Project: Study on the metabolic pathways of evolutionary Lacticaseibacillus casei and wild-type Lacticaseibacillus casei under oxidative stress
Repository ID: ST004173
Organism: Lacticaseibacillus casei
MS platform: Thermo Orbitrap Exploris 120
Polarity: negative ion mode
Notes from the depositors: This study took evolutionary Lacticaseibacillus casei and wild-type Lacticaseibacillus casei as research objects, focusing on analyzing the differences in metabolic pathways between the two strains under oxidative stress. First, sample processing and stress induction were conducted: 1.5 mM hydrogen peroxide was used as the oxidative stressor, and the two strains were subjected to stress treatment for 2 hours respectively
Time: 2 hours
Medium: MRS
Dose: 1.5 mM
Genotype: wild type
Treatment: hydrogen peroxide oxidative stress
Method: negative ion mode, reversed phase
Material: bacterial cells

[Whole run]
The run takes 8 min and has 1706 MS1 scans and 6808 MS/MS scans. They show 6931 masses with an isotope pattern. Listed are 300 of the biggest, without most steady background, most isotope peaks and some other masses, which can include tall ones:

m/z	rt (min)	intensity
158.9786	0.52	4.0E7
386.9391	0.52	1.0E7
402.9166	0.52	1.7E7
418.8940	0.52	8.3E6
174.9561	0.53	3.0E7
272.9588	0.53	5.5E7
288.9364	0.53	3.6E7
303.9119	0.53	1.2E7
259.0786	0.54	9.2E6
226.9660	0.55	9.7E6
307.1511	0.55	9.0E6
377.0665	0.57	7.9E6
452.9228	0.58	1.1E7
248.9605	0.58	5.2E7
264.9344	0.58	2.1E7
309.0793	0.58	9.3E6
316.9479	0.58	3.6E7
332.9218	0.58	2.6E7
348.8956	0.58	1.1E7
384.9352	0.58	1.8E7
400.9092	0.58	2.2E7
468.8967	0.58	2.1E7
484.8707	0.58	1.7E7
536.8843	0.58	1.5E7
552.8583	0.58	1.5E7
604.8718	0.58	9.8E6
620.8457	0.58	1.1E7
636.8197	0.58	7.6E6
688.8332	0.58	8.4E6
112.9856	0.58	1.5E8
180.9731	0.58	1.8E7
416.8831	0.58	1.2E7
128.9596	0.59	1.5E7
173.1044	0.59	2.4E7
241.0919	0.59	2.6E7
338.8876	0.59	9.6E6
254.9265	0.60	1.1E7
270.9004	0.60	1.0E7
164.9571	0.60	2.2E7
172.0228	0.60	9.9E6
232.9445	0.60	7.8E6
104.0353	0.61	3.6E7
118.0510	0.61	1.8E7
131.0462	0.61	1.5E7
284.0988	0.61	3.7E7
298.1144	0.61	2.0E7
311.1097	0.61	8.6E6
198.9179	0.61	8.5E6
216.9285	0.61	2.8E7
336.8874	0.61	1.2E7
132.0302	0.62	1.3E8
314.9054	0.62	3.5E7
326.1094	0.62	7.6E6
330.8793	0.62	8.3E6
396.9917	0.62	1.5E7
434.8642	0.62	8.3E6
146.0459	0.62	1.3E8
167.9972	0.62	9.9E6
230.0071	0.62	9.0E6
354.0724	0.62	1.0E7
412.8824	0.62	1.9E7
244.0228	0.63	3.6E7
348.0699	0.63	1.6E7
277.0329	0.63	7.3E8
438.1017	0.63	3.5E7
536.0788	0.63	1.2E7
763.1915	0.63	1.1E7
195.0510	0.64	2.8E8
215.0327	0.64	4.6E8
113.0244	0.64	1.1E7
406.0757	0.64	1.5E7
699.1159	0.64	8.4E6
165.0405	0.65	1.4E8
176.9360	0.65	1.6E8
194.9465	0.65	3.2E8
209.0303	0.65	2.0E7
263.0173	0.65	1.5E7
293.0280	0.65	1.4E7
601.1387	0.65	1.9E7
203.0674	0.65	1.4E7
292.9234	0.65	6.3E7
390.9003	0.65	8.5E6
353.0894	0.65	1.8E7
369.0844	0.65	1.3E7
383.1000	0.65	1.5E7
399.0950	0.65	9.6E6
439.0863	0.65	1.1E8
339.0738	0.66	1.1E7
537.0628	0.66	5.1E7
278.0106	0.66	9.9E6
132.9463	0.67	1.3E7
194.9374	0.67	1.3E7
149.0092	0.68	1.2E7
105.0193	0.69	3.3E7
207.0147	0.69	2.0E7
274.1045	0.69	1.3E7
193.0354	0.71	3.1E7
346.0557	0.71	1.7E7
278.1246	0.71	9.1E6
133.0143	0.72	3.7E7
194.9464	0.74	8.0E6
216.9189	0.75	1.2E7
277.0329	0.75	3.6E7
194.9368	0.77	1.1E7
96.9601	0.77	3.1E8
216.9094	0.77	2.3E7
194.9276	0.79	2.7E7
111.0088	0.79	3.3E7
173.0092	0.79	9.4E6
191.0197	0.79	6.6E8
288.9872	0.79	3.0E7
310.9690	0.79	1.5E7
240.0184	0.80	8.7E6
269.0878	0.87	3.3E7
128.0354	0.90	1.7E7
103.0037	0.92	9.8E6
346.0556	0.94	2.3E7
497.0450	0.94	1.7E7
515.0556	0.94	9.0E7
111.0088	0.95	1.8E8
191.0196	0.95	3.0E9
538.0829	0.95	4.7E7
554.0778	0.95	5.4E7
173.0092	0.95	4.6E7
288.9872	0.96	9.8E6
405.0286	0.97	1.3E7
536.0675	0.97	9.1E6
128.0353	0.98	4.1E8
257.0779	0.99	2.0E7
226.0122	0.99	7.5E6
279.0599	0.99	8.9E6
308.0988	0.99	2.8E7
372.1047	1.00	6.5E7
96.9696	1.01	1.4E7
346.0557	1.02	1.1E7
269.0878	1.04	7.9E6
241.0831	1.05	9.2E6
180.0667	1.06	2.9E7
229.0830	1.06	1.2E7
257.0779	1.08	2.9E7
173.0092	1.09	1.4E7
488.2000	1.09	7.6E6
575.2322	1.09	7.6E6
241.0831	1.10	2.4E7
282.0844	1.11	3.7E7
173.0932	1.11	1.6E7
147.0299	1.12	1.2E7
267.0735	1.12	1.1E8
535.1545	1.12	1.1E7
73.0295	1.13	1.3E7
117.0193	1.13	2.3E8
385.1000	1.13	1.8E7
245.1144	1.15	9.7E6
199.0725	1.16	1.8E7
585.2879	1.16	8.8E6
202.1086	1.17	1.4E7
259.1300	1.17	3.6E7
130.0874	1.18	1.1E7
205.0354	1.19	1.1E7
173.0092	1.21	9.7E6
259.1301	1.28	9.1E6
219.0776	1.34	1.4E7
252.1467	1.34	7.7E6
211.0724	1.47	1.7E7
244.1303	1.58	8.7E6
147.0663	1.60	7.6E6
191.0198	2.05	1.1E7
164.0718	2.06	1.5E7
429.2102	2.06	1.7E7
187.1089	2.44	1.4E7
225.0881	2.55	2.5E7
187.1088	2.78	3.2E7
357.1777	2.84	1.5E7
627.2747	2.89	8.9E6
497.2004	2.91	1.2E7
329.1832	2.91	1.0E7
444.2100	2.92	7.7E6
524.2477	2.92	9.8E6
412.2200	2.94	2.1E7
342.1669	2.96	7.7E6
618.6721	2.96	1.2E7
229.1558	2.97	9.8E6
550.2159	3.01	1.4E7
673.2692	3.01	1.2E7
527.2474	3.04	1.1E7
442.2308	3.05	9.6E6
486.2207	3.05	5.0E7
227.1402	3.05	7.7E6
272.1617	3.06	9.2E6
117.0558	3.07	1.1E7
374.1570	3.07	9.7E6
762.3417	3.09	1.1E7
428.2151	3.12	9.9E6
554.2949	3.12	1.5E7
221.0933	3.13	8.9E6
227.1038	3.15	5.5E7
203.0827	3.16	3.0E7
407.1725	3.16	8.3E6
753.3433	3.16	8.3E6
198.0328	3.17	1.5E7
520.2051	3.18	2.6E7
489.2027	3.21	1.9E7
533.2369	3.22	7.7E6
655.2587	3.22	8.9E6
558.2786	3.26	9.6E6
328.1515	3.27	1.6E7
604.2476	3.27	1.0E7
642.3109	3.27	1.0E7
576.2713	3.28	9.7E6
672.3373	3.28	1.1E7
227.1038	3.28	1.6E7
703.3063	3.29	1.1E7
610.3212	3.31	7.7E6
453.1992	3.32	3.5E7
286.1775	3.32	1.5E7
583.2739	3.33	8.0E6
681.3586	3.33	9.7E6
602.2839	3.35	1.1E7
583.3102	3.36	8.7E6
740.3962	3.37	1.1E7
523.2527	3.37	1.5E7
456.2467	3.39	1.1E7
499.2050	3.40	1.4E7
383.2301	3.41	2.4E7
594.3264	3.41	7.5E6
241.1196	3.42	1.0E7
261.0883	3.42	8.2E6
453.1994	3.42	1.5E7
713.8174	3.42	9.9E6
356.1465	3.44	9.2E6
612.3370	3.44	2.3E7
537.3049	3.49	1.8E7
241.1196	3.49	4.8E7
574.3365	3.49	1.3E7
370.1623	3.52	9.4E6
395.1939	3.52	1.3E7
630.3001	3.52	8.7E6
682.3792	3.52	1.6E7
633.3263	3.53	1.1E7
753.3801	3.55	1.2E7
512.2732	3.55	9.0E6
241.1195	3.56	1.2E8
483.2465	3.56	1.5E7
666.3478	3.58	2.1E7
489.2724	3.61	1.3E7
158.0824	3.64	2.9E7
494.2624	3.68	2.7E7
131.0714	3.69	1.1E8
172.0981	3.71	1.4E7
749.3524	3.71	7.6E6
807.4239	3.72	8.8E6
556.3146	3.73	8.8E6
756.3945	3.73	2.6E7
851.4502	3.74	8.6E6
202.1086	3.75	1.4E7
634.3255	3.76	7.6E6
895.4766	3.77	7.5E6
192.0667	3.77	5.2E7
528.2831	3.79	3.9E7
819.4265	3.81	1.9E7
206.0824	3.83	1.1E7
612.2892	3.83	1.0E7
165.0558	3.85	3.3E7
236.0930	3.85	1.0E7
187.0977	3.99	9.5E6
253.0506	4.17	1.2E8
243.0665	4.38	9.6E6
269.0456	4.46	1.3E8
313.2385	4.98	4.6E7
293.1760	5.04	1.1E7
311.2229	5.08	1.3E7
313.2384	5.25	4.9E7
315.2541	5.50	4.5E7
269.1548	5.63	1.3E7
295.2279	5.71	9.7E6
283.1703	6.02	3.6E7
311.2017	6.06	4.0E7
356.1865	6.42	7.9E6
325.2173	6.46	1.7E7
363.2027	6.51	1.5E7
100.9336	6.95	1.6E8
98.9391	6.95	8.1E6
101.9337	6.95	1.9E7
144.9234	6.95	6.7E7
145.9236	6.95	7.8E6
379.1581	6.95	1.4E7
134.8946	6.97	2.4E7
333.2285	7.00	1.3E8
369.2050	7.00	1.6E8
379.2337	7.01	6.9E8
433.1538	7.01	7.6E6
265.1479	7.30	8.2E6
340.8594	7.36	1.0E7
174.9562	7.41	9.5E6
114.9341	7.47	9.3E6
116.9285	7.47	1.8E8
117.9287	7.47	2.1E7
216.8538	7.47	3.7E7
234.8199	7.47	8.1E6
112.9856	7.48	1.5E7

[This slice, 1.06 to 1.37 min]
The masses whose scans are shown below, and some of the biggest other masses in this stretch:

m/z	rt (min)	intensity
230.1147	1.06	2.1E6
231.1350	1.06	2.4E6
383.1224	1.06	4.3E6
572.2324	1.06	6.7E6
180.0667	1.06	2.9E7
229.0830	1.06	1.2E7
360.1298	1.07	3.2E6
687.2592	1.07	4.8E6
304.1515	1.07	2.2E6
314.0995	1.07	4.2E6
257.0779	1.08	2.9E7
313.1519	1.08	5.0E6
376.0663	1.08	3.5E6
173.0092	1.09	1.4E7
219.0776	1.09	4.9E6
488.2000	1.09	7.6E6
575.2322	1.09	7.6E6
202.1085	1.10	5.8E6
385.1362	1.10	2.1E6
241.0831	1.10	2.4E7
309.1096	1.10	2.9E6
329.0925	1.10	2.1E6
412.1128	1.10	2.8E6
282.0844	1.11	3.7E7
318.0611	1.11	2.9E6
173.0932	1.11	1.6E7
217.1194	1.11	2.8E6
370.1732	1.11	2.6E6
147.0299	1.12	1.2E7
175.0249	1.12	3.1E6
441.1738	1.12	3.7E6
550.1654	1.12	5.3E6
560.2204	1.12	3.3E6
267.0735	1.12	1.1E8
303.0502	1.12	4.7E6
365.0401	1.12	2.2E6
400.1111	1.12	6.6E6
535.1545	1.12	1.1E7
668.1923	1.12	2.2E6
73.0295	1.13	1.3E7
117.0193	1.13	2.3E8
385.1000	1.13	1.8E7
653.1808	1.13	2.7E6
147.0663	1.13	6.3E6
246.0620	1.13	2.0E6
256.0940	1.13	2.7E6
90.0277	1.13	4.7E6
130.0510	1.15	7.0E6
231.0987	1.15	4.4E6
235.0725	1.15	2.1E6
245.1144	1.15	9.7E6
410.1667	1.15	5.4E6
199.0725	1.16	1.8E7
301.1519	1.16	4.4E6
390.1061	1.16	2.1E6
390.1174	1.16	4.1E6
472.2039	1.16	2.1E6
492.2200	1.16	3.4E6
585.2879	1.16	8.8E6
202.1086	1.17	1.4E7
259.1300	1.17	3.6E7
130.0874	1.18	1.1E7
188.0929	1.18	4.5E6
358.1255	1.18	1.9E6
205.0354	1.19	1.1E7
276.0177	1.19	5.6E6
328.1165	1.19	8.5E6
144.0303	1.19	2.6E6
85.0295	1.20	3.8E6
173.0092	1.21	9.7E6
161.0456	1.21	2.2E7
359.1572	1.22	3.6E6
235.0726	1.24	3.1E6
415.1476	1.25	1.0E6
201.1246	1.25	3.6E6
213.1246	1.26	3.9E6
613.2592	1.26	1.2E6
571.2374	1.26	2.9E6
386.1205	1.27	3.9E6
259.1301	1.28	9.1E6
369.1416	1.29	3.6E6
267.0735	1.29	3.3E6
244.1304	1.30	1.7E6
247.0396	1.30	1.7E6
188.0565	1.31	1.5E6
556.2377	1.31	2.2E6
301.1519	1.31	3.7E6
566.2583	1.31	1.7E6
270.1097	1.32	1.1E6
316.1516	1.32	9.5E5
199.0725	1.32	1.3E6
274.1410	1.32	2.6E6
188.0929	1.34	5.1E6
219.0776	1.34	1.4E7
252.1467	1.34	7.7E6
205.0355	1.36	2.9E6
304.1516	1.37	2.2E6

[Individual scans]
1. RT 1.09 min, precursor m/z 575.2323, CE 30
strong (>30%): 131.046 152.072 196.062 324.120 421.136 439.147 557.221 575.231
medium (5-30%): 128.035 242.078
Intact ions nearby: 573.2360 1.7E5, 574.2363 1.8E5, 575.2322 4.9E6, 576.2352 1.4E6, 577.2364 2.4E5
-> Likely formula C22H36N6O12 ([M-H]-, ion C22H35N6O12-). Class: Carboxylic acids and derivatives.
Assigned peaks: 128.035 C5H6NO3-; 131.046 C4H7N2O3-; 152.072 C8H10NO2-; 196.062 C9H10NO4-; 242.078 C9H12N3O5-; 324.120 C14H18N3O6-; 421.136 C17H25O12-; 439.147 C18H23N4O9-; 557.221 C22H33N6O11- (loss of H2O); 575.231 C22H35N6O12- (precursor)

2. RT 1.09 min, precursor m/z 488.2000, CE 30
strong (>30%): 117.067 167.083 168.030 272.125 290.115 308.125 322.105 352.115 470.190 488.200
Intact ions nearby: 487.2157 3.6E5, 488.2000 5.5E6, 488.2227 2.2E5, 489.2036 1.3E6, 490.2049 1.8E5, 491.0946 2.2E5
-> Likely formula C19H31N5O10 ([M-H]-, ion C19H30N5O10-). Class: Polypeptides.
Assigned peaks: 117.067 C4H9N2O2-; 167.083 C8H11N2O2-; 168.030 C7H6NO4-; 272.125 C11H18N3O5-; 290.115 C14H16N3O4-; 308.125 C14H18N3O5-; 322.105 C14H16N3O6-; 352.115 C15H18N3O7-; 470.190 C19H28N5O9- (loss of H2O); 488.200 C19H30N5O10- (precursor)

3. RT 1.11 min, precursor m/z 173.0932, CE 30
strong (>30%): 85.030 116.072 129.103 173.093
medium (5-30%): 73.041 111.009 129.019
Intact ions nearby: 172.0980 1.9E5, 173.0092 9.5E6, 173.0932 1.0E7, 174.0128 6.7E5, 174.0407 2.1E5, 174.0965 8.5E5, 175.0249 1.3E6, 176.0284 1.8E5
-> The ion is C7H13N2O3-. Class: Carboxylic acids and derivatives.
Assigned peaks: 73.041 C2H5N2O-; 85.030 C4H5O2- (loss of C3H8N2O); 116.072 C5H10NO2- (loss of C2H3NO); 129.103 C6H13N2O- (loss of CO2); 173.093 C7H13N2O3- (precursor)

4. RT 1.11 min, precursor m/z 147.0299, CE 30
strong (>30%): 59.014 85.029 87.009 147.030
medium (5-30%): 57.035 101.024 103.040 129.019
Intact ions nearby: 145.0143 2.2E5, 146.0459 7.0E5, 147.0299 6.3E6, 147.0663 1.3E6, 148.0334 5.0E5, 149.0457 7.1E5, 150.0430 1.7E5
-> The ion is C5H7O5-.
Assigned peaks: 57.035 C3H5O- (loss of C2H2O4); 59.014 C2H3O2- (loss of C3H4O3); 85.029 C4H5O2- (loss of CH2O3); 87.009 C3H3O3- (loss of C2H4O2); 101.024 C4H5O3- (loss of CH2O2); 103.040 C4H7O3- (loss of CO2); 129.019 C5H5O4- (loss of H2O); 147.030 C5H7O5- (precursor)

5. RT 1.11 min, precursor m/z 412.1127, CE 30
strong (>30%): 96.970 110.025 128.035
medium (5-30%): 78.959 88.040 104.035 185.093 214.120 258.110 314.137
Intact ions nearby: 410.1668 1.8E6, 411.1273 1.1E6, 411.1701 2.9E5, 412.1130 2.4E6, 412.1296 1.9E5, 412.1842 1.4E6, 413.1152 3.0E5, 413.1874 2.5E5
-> Likely formula C13H24N3O10P ([M-H]-, ion C13H23N3O10P-).
Assigned peaks: 78.959 O3P-; 88.040 C3H6NO2-; 96.970 H2O4P-; 104.035 C3H6NO3-; 110.025 C5H4NO2-; 128.035 C5H6NO3-; 185.093 C8H13N2O3-; 214.120 C9H16N3O3-; 258.110 C10H16N3O5-

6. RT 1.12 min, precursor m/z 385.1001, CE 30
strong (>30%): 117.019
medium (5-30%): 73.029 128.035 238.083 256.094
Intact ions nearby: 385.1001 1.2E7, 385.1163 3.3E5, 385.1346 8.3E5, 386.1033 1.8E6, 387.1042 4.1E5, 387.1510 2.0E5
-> Formula only (level 4): C14H18N4O9, [M-H]-.
Assigned peaks: 73.029 C3H5O2-; 117.019 C4H5O4-; 128.035 C5H6NO3-; 238.083 C10H12N3O4-; 256.094 C10H14N3O5-

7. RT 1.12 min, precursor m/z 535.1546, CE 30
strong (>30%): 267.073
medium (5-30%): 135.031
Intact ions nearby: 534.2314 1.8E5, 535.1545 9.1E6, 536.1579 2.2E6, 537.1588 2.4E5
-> The ion is C20H23N8O10-. Class: Purine nucleosides.
Assigned peaks: 135.031 C5H3N4O-; 267.073 C10H11N4O5-

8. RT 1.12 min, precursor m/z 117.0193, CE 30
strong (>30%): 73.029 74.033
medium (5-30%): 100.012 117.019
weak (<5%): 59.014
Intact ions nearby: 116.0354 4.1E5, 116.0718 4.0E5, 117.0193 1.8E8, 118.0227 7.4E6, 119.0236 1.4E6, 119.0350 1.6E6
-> The ion is C4H5O4-. Much of the strong signal is not assigned to this ion.

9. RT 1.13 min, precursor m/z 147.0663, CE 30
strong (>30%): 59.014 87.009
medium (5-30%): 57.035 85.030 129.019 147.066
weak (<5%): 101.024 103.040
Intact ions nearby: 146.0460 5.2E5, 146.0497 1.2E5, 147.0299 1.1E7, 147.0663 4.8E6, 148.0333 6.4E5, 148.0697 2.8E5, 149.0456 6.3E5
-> The ion is C6H11O4-.
Assigned peaks: 57.035 C3H5O- (loss of C3H6O3); 59.014 C2H3O2- (loss of C4H8O2); 85.030 C4H5O2- (loss of C2H6O2); 87.009 C3H3O3- (loss of C3H8O); 101.024 C4H5O3- (loss of C2H6O); 103.040 C4H7O3- (loss of C2H4O); 147.066 C6H11O4- (precursor)

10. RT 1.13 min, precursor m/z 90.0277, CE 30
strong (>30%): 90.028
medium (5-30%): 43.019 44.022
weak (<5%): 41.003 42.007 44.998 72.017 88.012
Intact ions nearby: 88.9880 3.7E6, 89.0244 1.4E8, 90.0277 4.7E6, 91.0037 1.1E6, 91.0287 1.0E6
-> The ion is C3H5O3-. What was isolated is the M+1 isotope of that ion.

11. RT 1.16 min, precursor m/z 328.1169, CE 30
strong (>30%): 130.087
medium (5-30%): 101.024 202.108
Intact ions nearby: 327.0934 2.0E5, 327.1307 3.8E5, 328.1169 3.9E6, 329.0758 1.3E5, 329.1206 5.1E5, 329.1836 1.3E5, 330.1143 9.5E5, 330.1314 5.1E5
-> Tentative composition C12H23ClNO7-.
Assigned peaks: 101.024 C4H5O3-; 130.087 C6H12NO2-; 202.108 C9H16NO4-

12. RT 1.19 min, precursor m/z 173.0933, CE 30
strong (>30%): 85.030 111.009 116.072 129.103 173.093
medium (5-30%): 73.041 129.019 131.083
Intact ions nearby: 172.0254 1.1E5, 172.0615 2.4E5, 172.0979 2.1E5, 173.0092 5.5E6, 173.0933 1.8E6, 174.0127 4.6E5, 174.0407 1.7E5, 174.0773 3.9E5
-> [M-H]- of C7H14N2O3; a weak lead is Gly-Val, CC(C)C(NC(=O)CN)C(=O)O or something close to it. The spectrum may be mixed.
Assigned peaks: 73.041 C2H5N2O-; 85.030 C4H5O2- (loss of C3H8N2O); 116.072 C5H10NO2- (loss of C2H3NO); 129.103 C6H13N2O- (loss of CO2); 131.083 C5H11N2O2- (loss of C2H2O); 173.093 C7H13N2O3- (precursor)

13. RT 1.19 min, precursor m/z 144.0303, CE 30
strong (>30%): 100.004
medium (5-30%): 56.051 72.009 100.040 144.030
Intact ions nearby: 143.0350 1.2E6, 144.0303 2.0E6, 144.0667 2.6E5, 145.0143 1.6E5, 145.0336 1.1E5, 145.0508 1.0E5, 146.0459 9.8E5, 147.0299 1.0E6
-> The ion is C5H6NO4-.
Assigned peaks: 56.051 C3H6N- (loss of C2O4); 72.009 C2H2NO2- (loss of C3H4O2); 100.004 C3H2NO3- (loss of C2H4O); 100.040 C4H6NO2- (loss of CO2); 144.030 C5H6NO4- (precursor)

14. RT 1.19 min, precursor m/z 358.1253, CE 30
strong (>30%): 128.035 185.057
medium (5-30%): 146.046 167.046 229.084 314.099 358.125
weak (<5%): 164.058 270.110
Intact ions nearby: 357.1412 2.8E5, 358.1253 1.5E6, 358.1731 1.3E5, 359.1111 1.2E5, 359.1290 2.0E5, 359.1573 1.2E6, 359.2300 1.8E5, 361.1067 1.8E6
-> Likely formula C14H21N3O8 ([M-H]-, ion C14H20N3O8-). Class: Polypeptides.
Ranked candidates for C14H21N3O8 [M-H]-: 0.19 CC(O)C(NC(=O)C1CCC(=O)N1)C(=O)NC(CCC(=O)O)C(=O)O (in silico); 0.81 other
Assigned peaks: 128.035 C5H6NO3-; 146.046 C5H8NO4-; 167.046 C7H7N2O3-; 185.057 C7H9N2O4-; 270.110 C11H16N3O5- (loss of C3H4O3); 314.099 C12H16N3O7- (loss of C2H4O); 358.125 C14H20N3O8- (precursor)

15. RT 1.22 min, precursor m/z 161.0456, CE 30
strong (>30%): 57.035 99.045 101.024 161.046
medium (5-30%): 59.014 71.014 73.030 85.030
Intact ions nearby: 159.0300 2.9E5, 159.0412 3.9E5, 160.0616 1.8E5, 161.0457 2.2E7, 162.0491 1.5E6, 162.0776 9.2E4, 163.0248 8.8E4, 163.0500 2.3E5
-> Neutral formula C6H10O5 ([M-H]-); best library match Meglutol, SMILES CC(O)(CC(=O)O)CC(=O)O.
Assigned peaks: 57.035 C3H5O-; 59.014 C2H3O2- acetate or sugar cross-ring ion; 73.030 C3H5O2- (loss of C3H4O3); 99.045 C5H7O2- (loss of CH2O3); 101.024 C4H5O3- (piece *C(C)(O)CC(=O)O); 161.046 C6H9O5- (precursor)

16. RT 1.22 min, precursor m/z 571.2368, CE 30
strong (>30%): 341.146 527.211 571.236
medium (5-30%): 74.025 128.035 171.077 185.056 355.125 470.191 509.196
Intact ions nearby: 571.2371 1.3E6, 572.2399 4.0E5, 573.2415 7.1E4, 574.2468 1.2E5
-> The ion is C23H35N6O11-.
Assigned peaks: 74.025 C2H4NO2-; 128.035 C5H6NO3-; 171.077 C7H11N2O3-; 185.056 C7H9N2O4-; 527.211 C21H31N6O10- (loss of C2H4O); 571.236 C23H35N6O11- (precursor)

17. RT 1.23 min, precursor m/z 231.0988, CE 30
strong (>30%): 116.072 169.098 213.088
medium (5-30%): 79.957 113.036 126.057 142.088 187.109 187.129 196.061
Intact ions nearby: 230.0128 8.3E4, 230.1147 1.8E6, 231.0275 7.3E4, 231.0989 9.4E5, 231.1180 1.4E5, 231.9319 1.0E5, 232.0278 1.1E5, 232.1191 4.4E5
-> [M-H]- of C9H16N2O5; probably Aspartyl-Valine, CC(C)C(NC(=O)C(N)CC(=O)O)C(=O)O or a near isomer. Class: Carboxylic acids and derivatives.
Assigned peaks: 113.036 C4H5N2O2-; 116.072 C5H10NO2-; 126.057 C6H8NO2-; 142.088 C7H12NO2- (loss of C2H3NO3); 169.098 C8H13N2O2- (loss of CH2O3); 187.109 C8H15N2O3- (loss of CO2); 196.061 C9H10NO4- (loss of H2O + NH3); 213.088 C9H13N2O4- (loss of H2O)

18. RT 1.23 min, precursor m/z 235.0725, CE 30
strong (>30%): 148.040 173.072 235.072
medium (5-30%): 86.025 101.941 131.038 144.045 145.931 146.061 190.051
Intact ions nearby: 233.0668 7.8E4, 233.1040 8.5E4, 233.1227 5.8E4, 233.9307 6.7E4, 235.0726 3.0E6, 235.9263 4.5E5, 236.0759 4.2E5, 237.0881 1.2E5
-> Likely formula C11H12N2O4 ([M-H]-, ion C11H11N2O4-).
Ranked candidates for C11H12N2O4 [M-H]-: 0.36 Formylkynurenine, NC(CC(=O)c1ccccc1NC=O)C(=O)O; 0.24 3-(3-hydroxy-2-oxo-2,3-dihydro-1H-indol-3-yl)-alanine, NC(CC1(O)C(=O)Nc2ccccc21)C(=O)O; 0.10 2-amino-3-(1-hydroxy-2-oxo-3H-indol-3-yl)propanoic acid, NC(CC1C(=O)N(O)c2ccccc21)C(=O)O; 0.09 O=C(O)C1CC2(O)c3ccccc3NC2(O)N1; 0.08 O=C(O)C1CC2c3ccccc3N(O)C2(O)N1; 0.13 other
Assigned peaks: 86.025 C3H4NO2-; 144.045 C9H6NO- (loss of C2H5NO3); 146.061 C9H8NO- (loss of C2H3NO3); 148.040 C8H6NO2- (loss of C3H5NO2); 173.072 C10H9N2O- (loss of CH2O3); 190.051 C10H8NO3- (loss of CH3NO); 235.072 C11H11N2O4- (precursor)

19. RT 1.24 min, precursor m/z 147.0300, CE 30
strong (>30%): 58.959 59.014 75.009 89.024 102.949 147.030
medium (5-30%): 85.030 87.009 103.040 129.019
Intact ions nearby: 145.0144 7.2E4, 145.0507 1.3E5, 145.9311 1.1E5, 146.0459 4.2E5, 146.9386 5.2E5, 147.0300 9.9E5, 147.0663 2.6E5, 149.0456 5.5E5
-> The ion is C5H7O5-.
Assigned peaks: 59.014 C2H3O2- (loss of C3H4O3); 75.009 C2H3O3- (loss of C3H4O2); 85.030 C4H5O2- (loss of CH2O3); 87.009 C3H3O3- (loss of C2H4O2); 89.024 C3H5O3- (loss of C2H2O2); 103.040 C4H7O3- (loss of CO2); 129.019 C5H5O4- (loss of H2O); 147.030 C5H7O5- (precursor)

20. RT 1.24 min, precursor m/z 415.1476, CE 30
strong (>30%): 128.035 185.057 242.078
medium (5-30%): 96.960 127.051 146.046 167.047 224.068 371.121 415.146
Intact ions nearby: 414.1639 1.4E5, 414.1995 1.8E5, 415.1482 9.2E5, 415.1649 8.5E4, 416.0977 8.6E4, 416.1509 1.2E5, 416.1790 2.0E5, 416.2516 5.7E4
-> The ion is C16H23N4O9-. Class: Polypeptides.
Assigned peaks: 127.051 C5H7N2O2-; 128.035 C5H6NO3-; 146.046 C5H8NO4-; 167.047 C7H7N2O3-; 185.057 C7H9N2O4-; 224.068 C9H10N3O4-; 242.078 C9H12N3O5-; 371.121 C14H19N4O8- (loss of C2H4O); 415.146 C16H23N4O9- (precursor)

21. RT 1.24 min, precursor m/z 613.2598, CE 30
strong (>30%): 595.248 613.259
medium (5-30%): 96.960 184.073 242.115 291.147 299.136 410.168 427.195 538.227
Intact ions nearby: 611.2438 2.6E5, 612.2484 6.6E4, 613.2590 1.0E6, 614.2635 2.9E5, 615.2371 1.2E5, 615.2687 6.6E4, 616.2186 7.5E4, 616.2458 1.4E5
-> Likely formula C24H38N8O11 ([M-H]-, ion C24H37N8O11-). Class: Polypeptides.
Assigned peaks: 184.073 C7H10N3O3-; 242.115 C10H16N3O4-; 291.147 C16H21NO4-•; 299.136 C12H19N4O5-; 538.227 C22H32N7O9- (loss of C2H5NO2); 595.248 C24H35N8O10- (loss of H2O); 613.259 C24H37N8O11- (precursor)

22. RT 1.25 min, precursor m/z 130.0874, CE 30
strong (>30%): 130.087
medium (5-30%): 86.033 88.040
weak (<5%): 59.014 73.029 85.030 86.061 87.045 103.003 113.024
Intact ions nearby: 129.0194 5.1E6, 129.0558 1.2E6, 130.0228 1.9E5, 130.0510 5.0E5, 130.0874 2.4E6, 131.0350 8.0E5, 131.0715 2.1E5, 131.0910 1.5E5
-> Appears at about the same time as scan 11, which has this ion among its fragments, so it may be a piece broken off in the ion source. Going by this scan only: The ion is C6H12NO2-. Possibly formed in the source.
Assigned peaks: 59.014 C2H3O2- (loss of C4H9N); 73.029 C3H5O2- (loss of C3H7N); 85.030 C4H5O2- (loss of C2H7N); 86.061 C4H8NO- (loss of C2H4O); 87.045 C4H7O2- (loss of C2H5N); 88.040 C3H6NO2- (loss of C3H6); 130.087 C6H12NO2- (precursor)

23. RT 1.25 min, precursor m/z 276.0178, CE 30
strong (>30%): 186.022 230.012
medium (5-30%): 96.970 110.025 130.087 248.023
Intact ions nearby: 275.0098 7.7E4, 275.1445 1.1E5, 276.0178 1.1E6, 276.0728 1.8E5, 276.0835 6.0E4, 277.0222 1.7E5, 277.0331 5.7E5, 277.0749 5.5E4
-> Tentative composition C9H10NO7S-.
Assigned peaks: 110.025 C5H4NO2-; 186.022 C7H8NO3S- (loss of C2H2O4); 230.012 C8H8NO5S- (loss of CH2O2); 248.023 C8H10NO6S- (loss of CO)

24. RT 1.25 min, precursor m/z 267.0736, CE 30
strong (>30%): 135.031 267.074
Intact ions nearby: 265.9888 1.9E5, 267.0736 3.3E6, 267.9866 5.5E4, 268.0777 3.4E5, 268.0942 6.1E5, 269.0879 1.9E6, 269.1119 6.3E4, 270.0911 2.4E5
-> [M-H]- of C10H12N4O5; a weak lead is Inosine, O=c1nc[nH]c2c1ncn2C1OC(CO)C(O)C1O or something close to it.
Ranked candidates for C10H12N4O5 [M-H]-: 0.43 Inosine, O=c1nc[nH]c2c1ncn2C1OC(CO)C(O)C1O; 0.15 Allopurinol riboside, OCC1OC(n2ncc3c(O)ncnc32)C(O)C1O; 0.04 O=c1c2[nH]cnc2ncn1C1OC(CO)C(O)C1O; 0.03 O=c1ncn(C2OC(CO)C(O)C2O)c2nc[nH]c12; 0.35 other
Assigned peaks: 135.031 C5H3N4O-; 267.074 C10H11N4O5- (precursor)

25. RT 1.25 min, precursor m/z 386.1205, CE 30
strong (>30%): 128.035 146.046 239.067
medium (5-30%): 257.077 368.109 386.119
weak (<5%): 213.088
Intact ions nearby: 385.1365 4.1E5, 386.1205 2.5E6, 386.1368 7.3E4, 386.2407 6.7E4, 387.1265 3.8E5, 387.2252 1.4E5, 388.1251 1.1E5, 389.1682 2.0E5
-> The ion is C15H20N3O9-.
Assigned peaks: 128.035 C5H6NO3-; 146.046 C5H8NO4-; 213.088 C9H13N2O4-; 239.067 C10H11N2O5-; 368.109 C15H18N3O8- (loss of H2O); 386.119 C15H20N3O9- (precursor)

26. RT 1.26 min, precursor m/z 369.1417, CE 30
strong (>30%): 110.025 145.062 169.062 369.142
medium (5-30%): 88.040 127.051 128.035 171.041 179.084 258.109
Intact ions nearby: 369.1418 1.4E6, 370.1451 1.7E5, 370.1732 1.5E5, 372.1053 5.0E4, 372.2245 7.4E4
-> Likely formula C15H22N4O7 ([M-H]-, ion C15H21N4O7-). Class: Carboxylic acids and derivatives.
Assigned peaks: 88.040 C3H6NO2-; 110.025 C5H4NO2-; 127.051 C5H7N2O2-; 128.035 C5H6NO3-; 145.062 C5H9N2O3-; 169.062 C7H9N2O3-; 171.041 C6H7N2O4-; 179.084 C9H11N2O2-; 258.109 C10H16N3O5-; 369.142 C15H21N4O7- (precursor)

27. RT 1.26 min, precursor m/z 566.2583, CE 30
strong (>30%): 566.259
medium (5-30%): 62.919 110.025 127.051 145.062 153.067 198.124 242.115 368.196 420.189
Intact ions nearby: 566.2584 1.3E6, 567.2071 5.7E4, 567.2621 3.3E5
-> Likely formula C24H37N7O9 ([M-H]-, ion C24H36N7O9-). Class: Polypeptides.
Assigned peaks: 110.025 C5H4NO2-; 127.051 C5H7N2O2-; 145.062 C5H9N2O3-; 153.067 C7H9N2O2-; 198.124 C9H16N3O2-; 242.115 C10H16N3O4-; 420.189 C19H26N5O6-; 566.259 C24H36N7O9- (precursor)

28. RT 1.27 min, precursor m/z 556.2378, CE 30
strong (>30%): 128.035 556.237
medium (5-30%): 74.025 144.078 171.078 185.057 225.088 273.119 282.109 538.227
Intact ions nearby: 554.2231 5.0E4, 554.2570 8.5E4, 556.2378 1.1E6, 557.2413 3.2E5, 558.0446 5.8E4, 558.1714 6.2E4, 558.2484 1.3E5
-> The ion is C22H34N7O10-.
Assigned peaks: 74.025 C2H4NO2-; 128.035 C5H6NO3-; 144.078 C5H10N3O2-; 171.078 C7H11N2O3-; 185.057 C7H9N2O4-; 273.119 C9H21O9-; 282.109 C12H16N3O5-; 538.227 C22H32N7O9- (loss of H2O); 556.237 C22H34N7O10- (precursor)

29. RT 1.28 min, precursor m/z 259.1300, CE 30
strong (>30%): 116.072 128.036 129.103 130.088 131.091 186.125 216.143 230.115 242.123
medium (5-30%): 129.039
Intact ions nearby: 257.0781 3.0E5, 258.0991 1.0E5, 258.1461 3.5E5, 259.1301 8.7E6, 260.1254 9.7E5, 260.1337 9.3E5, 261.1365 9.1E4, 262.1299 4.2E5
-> The ion is C11H19N2O5-. This scan alone may not settle the call.

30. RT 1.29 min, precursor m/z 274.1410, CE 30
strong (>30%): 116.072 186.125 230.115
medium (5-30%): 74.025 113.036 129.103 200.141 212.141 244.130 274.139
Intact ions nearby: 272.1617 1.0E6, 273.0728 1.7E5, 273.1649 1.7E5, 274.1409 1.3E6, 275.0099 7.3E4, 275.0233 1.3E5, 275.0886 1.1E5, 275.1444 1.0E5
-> Likely formula C11H21N3O5 ([M-H]-, ion C11H20N3O5-).
Ranked candidates for C11H21N3O5 [M-H]-: 0.45 Thr-Gly-Val, CC(C)C(NC(=O)CNC(=O)C(N)C(C)O)C(=O)O; 0.55 other
Assigned peaks: 74.025 C2H4NO2-; 113.036 C4H5N2O2-; 116.072 C5H10NO2-; 129.103 C6H13N2O-; 186.125 C8H16N3O2- (loss of C3H4O3); 200.141 C9H18N3O2- (loss of C2H2O3); 212.141 C10H18N3O2- (loss of CH2O3); 230.115 C9H16N3O4- (loss of C2H4O); 244.130 C10H18N3O4- (loss of CH2O); 274.139 C11H20N3O5- (precursor)

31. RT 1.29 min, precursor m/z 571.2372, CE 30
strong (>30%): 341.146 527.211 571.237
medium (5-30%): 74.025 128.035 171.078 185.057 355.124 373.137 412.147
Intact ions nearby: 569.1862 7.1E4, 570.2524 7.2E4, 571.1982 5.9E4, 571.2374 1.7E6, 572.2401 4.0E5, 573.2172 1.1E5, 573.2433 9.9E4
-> Likely formula C23H36N6O11 ([M-H]-, ion C23H35N6O11-).
Assigned peaks: 74.025 C2H4NO2-; 128.035 C5H6NO3-; 171.078 C7H11N2O3-; 185.057 C7H9N2O4-; 341.146 C14H21N4O6-; 355.124 C13H23O11-; 373.137 C14H21N4O8-; 412.147 C16H22N5O8-; 527.211 C21H31N6O10- (loss of C2H4O); 571.237 C23H35N6O11- (precursor)

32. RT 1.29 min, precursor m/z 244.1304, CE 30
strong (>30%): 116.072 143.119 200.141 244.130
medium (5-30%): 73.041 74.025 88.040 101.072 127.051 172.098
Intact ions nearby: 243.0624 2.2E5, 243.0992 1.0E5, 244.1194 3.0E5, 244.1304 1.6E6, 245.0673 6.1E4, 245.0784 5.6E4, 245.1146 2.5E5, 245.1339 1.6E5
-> The ion is C10H18N3O4-. Class: Carboxylic acids and derivatives.
Assigned peaks: 73.041 C2H5N2O-; 74.025 C2H4NO2-; 88.040 C3H6NO2-; 101.072 C4H9N2O-; 116.072 C5H10NO2-; 127.051 C5H7N2O2-; 143.119 C7H15N2O-; 172.098 C8H14NO3- (loss of C2H4N2O); 200.141 C9H18N3O2- (loss of CO2); 244.130 C10H18N3O4- (precursor)

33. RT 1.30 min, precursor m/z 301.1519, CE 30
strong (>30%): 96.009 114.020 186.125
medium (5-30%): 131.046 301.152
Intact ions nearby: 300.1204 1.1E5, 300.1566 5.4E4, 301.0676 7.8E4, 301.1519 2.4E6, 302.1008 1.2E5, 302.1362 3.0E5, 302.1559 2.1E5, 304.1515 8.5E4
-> The ion is C12H21N4O5-.
Assigned peaks: 96.009 C4H2NO2-; 114.020 C4H4NO3-; 131.046 C4H7N2O3-; 186.125 C8H16N3O2-; 301.152 C12H21N4O5- (precursor)

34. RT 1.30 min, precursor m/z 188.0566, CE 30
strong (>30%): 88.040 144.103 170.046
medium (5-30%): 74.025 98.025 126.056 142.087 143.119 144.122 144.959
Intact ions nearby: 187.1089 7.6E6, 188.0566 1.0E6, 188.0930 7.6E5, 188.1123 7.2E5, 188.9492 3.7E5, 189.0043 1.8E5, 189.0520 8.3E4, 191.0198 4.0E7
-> The ion is C7H10NO5-. Class: Carboxylic acids and derivatives.
Assigned peaks: 74.025 C2H4NO2-; 88.040 C3H6NO2-; 98.025 C4H4NO2- (loss of C3H6O3); 126.056 C6H8NO2- (loss of CH2O3); 170.046 C7H8NO4- (loss of H2O)

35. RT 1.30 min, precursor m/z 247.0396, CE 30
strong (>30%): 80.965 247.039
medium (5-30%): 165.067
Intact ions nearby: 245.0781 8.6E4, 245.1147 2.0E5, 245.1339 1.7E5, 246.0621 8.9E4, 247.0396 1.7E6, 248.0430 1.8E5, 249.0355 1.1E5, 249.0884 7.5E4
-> Likely formula C8H12N2O5S ([M-H]-, ion C8H11N2O5S-).
Assigned peaks: 80.965 HO3S-; 165.067 C8H9N2O2- (loss of H2O3S); 247.039 C8H11N2O5S- (precursor)

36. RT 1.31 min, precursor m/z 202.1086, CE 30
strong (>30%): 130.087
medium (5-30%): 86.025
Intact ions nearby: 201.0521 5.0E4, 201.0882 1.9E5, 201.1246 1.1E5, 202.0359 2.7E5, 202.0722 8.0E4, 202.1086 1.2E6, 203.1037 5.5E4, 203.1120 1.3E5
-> Comes out with scan 11, whose fragments include this mass, so it may be a piece formed before the scan. From this scan alone: Likely formula C9H17NO4 ([M-H]-, ion C9H16NO4-). Class: Carboxylic acids and derivatives.
Ranked candidates for C9H17NO4 [M-H]-: 0.10 2-(2-carboxyethylamino)-4-methylpentanoic acid, CC(C)CC(NCCC(=O)O)C(=O)O; 0.04 2-(2-carboxyethylamino)-3-methylpentanoic acid, CCC(C)C(NCCC(=O)O)C(=O)O; 0.86 other
Assigned peaks: 86.025 C3H4NO2-; 130.087 C6H12NO2- (loss of C3H4O2)

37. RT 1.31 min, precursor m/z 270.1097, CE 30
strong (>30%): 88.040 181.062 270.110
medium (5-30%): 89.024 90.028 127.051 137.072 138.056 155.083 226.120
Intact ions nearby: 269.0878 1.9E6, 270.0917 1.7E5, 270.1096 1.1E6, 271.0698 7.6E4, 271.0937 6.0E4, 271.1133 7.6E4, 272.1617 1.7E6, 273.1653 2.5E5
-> The ion is C11H16N3O5-.
Assigned peaks: 88.040 C3H6NO2-; 89.024 C3H5O3-; 127.051 C5H7N2O2-; 137.072 C7H9N2O-; 138.056 C7H8NO2-; 155.083 C7H11N2O2-; 181.062 C8H9N2O3- (loss of C3H7NO2); 226.120 C10H16N3O3- (loss of CO2); 270.110 C11H16N3O5- (precursor)

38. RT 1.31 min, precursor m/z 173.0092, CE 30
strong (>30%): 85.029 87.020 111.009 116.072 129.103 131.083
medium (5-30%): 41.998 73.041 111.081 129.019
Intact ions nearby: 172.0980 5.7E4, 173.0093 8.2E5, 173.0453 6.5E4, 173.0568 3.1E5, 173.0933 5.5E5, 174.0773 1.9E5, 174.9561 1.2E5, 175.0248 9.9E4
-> The ion is C6H5O6-. The spectrum may be mixed.

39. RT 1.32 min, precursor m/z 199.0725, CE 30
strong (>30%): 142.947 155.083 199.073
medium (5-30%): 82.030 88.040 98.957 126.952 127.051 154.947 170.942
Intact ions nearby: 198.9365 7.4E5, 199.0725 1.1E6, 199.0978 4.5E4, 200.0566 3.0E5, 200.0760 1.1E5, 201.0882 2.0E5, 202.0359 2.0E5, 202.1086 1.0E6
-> [M-H]- of C8H12N2O4; probably 2-[[(2S)-5-oxopyrrolidine-2-carbonyl]amino]propanoic acid, CC(NC(=O)C1CCC(=O)N1)C(=O)O or a near isomer.

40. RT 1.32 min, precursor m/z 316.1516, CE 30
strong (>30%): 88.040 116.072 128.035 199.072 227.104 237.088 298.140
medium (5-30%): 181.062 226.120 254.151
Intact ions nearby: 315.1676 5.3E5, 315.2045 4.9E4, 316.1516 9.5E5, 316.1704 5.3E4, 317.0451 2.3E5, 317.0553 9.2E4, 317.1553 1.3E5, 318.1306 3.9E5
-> [M-H]- of C13H23N3O6; a weak lead is Val-Glu-Ala, CC(NC(=O)C(CCC(=O)O)NC(=O)C(N)C(C)C)C(=O)O or something close to it.
Ranked candidates for C13H23N3O6 [M-H]-: 0.37 Val-Glu-Ala, CC(NC(=O)C(CCC(=O)O)NC(=O)C(N)C(C)C)C(=O)O; 0.63 other
Assigned peaks: 88.040 C3H6NO2-; 116.072 C5H10NO2-; 128.035 C5H6NO3-; 181.062 C8H9N2O3-; 199.072 C8H11N2O4-; 226.120 C10H16N3O3- (loss of C3H6O3); 227.104 C10H15N2O4- (loss of C3H7NO2); 237.088 C11H13N2O4-; 254.151 C12H20N3O3- (loss of CH2O3); 298.140 C13H20N3O5- (loss of H2O)

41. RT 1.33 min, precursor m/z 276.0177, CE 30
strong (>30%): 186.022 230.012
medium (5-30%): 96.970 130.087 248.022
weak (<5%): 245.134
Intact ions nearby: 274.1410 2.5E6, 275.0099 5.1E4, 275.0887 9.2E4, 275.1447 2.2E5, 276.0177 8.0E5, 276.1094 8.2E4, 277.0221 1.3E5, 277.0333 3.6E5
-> Tentative composition C9H10NO7S-.
Assigned peaks: 186.022 C7H8NO3S- (loss of C2H2O4); 230.012 C8H8NO5S- (loss of CH2O2)

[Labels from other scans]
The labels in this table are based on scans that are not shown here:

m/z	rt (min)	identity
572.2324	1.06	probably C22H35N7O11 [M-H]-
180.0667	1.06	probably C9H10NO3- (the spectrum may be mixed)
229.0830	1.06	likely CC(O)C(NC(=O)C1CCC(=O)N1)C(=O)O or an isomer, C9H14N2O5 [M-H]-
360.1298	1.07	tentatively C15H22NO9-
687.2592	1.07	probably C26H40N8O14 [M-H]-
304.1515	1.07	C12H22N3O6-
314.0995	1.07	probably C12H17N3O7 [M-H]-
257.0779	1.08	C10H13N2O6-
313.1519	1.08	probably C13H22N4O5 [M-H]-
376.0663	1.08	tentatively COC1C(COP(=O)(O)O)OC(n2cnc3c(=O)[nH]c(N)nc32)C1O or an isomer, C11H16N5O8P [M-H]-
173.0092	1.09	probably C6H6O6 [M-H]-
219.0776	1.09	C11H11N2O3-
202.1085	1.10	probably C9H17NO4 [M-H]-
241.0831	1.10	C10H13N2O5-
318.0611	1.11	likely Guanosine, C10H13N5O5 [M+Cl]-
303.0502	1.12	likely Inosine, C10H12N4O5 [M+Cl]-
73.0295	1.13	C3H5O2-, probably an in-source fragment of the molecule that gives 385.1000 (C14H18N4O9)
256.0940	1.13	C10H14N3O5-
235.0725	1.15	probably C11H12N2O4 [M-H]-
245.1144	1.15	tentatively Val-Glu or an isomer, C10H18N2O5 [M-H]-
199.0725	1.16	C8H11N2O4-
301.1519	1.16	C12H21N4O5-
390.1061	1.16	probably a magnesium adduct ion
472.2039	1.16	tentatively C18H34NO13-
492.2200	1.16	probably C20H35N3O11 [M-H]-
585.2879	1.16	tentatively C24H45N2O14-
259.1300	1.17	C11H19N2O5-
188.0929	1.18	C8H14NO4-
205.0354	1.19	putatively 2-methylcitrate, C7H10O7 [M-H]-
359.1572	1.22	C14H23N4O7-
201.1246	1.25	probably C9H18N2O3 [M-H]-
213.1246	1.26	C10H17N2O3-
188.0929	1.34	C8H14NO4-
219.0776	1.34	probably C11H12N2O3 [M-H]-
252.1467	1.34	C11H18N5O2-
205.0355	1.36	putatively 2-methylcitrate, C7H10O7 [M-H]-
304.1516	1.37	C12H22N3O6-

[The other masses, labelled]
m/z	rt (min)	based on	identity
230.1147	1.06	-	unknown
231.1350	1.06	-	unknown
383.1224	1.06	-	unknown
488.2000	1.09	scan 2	probably C19H31N5O10 [M-H]-
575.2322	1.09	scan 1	probably C22H36N6O12 [M-H]-
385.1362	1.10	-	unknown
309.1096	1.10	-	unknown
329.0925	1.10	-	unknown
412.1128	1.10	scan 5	probably C13H24N3O10P [M-H]-
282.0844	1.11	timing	probably [M-H]- of the molecule that gives 318.0611 (likely Guanosine)
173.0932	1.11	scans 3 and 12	tentatively Gly-Val or an isomer, C7H14N2O3 [M-H]- (the spectrum may be mixed)
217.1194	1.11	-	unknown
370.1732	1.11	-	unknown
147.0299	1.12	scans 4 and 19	C5H7O5-
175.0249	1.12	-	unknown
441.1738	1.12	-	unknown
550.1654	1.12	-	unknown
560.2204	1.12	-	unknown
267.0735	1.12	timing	probably [M-H]- of the molecule that gives 303.0502 (likely Inosine)
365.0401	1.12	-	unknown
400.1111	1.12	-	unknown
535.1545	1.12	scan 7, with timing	probably [2M-H]- of the molecule that gives 303.0502 (likely Inosine)
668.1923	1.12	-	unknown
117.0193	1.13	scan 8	probably C4H5O4- (the spectrum may be mixed)
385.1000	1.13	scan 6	probably C14H18N4O9 [M-H]-
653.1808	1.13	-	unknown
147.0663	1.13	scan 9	C6H11O4-
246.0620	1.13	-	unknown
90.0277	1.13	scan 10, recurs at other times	perhaps an isotope peak of C3H5O3- (perhaps background, or a peak's tail)
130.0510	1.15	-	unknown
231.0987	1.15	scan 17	likely Aspartyl-Valine or an isomer, C9H16N2O5 [M-H]-
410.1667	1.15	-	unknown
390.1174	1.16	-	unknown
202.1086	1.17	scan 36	probably C9H17NO4 [M-H]-
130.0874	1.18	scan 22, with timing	C6H12NO2-, probably an in-source fragment of the molecule that gives 202.1086 (C9H17NO4)
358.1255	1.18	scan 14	probably C14H21N3O8 [M-H]-
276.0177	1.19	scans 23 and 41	tentatively C9H10NO7S-
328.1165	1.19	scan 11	tentatively C12H23ClNO7-
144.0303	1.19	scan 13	C5H6NO4-
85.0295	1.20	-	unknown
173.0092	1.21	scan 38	probably C6H5O6- (the spectrum may be mixed)
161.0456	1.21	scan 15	putatively Meglutol, C6H10O5 [M-H]-
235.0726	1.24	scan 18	probably C11H12N2O4 [M-H]-
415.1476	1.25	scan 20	C16H23N4O9-
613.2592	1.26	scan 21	probably C24H38N8O11 [M-H]-
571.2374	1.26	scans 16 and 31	probably C23H36N6O11 [M-H]-
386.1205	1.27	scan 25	C15H20N3O9-
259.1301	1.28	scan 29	probably C11H19N2O5-
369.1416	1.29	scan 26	probably C15H22N4O7 [M-H]-
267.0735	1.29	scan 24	tentatively Inosine or an isomer, C10H12N4O5 [M-H]-
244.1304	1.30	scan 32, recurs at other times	C10H18N3O4- (perhaps background, or a peak's tail)
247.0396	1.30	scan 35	probably C8H12N2O5S [M-H]-
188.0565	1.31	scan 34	C7H10NO5-
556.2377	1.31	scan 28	C22H34N7O10-
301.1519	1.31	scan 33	C12H21N4O5-
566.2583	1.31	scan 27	probably C24H37N7O9 [M-H]-
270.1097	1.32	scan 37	C11H16N3O5-
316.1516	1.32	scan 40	tentatively Val-Glu-Ala or an isomer, C13H23N3O6 [M-H]-
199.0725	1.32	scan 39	likely 2-[[(2S)-5-oxopyrrolidine-2-carbonyl]amino]propanoic acid or an isomer, C8H12N2O4 [M-H]-
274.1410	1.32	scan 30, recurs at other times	probably C11H21N3O5 [M-H]- (perhaps background, or a peak's tail)

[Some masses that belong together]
- At 1.11 min, 2 masses probably come from one molecule, likely Guanosine (C10H13N5O5): 318.0611 [M+Cl]- and 282.0844 [M-H]-.
- At 1.12 min, 3 masses probably come from one molecule, likely Inosine (C10H12N4O5): 303.0502 [M+Cl]-, 267.0735 [M-H]- and 535.1545 [2M-H]-.
- At 1.13 min, 2 masses probably come from one molecule, C14H18N4O9: 385.1000 [M-H]- and 73.0295 fragment.
- At 1.17 min, 2 masses probably come from one molecule, C9H17NO4: 202.1086 [M-H]- and 130.0874 fragment.